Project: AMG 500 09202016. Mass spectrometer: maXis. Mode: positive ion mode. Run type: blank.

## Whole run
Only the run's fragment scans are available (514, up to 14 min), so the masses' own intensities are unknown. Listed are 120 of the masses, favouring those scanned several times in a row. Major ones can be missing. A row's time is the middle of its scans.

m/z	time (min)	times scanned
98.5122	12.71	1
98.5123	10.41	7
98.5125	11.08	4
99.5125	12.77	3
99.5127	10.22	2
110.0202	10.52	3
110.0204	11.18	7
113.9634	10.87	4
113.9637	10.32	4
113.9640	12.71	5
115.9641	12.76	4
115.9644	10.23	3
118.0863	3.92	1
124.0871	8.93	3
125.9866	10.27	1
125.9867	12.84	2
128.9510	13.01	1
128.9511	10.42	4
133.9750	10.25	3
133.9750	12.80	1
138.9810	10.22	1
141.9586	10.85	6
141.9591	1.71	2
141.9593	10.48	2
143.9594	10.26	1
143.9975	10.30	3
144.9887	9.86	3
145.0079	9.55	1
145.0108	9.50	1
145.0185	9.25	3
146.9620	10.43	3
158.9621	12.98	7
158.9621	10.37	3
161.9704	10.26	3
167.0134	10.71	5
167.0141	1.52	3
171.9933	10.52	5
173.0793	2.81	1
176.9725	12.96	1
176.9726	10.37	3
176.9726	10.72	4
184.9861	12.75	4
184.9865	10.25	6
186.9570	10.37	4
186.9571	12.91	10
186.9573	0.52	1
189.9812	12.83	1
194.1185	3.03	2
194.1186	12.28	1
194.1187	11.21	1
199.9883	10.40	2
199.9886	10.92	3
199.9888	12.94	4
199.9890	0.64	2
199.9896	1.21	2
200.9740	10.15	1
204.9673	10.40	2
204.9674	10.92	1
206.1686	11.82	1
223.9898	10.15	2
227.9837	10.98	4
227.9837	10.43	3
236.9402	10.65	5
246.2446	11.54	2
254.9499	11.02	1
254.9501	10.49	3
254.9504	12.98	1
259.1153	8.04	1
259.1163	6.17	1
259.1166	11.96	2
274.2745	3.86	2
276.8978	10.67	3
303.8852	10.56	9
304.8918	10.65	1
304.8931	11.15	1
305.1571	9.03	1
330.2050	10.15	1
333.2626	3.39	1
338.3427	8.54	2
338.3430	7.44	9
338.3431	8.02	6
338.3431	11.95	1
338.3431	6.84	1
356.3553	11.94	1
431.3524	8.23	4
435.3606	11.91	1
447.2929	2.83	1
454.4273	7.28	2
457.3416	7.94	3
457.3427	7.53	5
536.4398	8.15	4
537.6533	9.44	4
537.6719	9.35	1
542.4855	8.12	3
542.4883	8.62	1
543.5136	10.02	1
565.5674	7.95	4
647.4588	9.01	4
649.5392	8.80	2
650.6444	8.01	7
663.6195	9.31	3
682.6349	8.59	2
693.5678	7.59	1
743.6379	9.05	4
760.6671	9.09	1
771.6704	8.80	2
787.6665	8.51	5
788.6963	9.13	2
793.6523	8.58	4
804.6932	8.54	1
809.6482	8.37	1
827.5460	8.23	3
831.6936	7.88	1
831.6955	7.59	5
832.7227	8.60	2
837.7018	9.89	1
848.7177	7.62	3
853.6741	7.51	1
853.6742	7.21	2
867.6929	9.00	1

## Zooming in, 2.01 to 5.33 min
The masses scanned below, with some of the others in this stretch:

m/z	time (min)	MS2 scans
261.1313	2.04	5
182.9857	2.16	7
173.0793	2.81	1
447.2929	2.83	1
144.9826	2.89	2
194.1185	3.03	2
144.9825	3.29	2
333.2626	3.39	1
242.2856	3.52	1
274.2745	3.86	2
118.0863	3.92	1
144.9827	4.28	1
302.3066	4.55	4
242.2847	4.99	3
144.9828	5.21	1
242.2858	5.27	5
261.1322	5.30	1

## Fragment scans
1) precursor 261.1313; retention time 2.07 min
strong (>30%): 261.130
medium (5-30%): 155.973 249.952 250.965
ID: The ion is C10H22NaO6+. This ion alone may not settle the call.

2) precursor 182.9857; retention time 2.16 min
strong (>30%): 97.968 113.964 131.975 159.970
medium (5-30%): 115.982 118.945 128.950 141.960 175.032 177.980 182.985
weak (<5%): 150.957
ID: Reads as inorganic or metal-containing ion. Confidence 0.80.

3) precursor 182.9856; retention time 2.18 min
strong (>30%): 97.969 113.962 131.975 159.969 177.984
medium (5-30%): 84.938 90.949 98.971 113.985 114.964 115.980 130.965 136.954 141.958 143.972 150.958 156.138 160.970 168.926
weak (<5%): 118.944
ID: Reads as inorganic or metal-containing ion. Confidence 0.80.

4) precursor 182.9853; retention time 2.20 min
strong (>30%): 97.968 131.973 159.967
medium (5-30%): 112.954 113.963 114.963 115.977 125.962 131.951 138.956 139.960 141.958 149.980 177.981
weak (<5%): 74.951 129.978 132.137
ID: Reads as inorganic or metal-containing ion. Confidence 0.80.

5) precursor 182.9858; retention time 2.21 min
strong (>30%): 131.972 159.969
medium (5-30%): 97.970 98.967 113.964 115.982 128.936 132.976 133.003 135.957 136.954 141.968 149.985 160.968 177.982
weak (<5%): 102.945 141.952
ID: Reads as inorganic or metal-containing ion. Confidence 0.80.

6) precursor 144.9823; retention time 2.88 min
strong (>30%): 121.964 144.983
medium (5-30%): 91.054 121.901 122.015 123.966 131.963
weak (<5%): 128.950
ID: Reads as inorganic or metal-containing ion. Confidence 0.80.

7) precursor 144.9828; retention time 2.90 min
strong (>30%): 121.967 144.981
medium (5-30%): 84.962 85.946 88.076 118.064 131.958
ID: Likely iron adduct ion: FeC3H7NO2+. Confidence 0.97.

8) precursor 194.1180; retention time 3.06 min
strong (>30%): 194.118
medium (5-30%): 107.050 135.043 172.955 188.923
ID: Tentative composition C11H16NO2+. A better scan would help confirm this.

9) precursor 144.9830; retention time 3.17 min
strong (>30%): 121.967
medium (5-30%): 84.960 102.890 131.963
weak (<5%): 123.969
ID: Tentative composition C5H2N2NaS+. A better scan would help confirm this. Much of the strong signal is not assigned to this ion.

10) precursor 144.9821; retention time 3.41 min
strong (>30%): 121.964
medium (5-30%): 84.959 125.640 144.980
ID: Tentative composition C5H2N2NaS+. A better scan would help confirm this. Much of the strong signal is not assigned to this ion.

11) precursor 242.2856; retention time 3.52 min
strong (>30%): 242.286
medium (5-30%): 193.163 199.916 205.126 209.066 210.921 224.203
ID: Tentative composition C16H36N+. A better scan would help confirm this.

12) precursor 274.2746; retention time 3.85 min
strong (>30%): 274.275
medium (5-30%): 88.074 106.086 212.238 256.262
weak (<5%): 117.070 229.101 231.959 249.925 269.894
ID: Tentatively Lauryldiethanolamine, CCCCCCCCCCCCN(CCO)CCO or a related isomer (C16H35NO2, [M+H]+). Confidence 0.53.
Peak assignments: 106.086 C4H12NO2+; 212.238 C14H30N+ (C2H6O2 lost); 256.262 C16H34NO+ (H2O lost); 274.275 C16H36NO2+ (precursor)

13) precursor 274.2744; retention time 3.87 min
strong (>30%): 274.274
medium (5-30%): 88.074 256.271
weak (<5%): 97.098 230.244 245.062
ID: The ion is C16H36NO2+.

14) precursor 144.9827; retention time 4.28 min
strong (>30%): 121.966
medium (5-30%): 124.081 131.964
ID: Tentative composition C5H2N2NaS+. Much of the strong signal is not assigned to this ion.

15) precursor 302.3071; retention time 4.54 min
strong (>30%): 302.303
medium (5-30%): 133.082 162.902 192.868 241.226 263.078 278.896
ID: Tentative composition C18H40NO2+. A better scan would help confirm this.

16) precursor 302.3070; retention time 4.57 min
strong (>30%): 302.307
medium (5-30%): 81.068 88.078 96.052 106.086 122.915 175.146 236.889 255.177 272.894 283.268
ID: Tentative composition C18H40NO2+. A better scan would help confirm this.

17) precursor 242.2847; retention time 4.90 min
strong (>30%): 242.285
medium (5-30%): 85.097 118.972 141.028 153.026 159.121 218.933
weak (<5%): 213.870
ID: Tentative composition C16H36N+.

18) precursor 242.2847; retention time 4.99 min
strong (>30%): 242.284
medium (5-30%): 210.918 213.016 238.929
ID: The ion is C16H36N+.

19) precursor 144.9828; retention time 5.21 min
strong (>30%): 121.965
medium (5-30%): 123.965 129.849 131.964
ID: Tentative composition C5H2N2NaS+. A better scan would help confirm this. Much of the strong signal is not assigned to this ion.

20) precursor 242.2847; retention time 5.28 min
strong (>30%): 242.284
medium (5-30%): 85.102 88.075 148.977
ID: The ion is C16H36N+.

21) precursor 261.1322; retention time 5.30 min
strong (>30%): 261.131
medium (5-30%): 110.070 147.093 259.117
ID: Tentative composition C11H18N4NaO2+.

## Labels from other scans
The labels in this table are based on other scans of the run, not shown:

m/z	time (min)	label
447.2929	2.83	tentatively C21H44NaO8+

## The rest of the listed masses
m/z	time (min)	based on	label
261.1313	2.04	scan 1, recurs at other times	probably C10H22NaO6+ (perhaps background, or a peak's tail)
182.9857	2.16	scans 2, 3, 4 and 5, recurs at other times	probably an inorganic or metal-containing ion (perhaps background, or a peak's tail)
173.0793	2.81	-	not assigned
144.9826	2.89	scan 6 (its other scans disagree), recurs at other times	probably an inorganic or metal-containing ion (perhaps background, or a peak's tail)
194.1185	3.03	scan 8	tentatively C11H16NO2+
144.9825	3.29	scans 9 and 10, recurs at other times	tentatively C5H2N2NaS+ (the spectrum may be mixed) (perhaps background, or a peak's tail)
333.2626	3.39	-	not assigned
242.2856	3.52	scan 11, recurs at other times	tentatively C16H36N+ (perhaps background, or a peak's tail)
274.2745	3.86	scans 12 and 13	tentatively Lauryldiethanolamine or an isomer, C16H35NO2 [M+H]+, usually a lab contaminant
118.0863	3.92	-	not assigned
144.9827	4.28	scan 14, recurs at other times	tentatively C5H2N2NaS+ (the spectrum may be mixed) (perhaps background, or a peak's tail)
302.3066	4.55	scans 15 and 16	tentatively C18H40NO2+
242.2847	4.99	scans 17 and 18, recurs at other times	tentatively C16H36N+ (perhaps background, or a peak's tail)
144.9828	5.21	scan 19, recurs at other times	tentatively C5H2N2NaS+ (the spectrum may be mixed) (perhaps background, or a peak's tail)
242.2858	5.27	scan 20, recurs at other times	probably C16H36N+ (perhaps background, or a peak's tail)
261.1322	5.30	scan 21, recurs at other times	tentatively C11H18N4NaO2+ (perhaps background, or a peak's tail)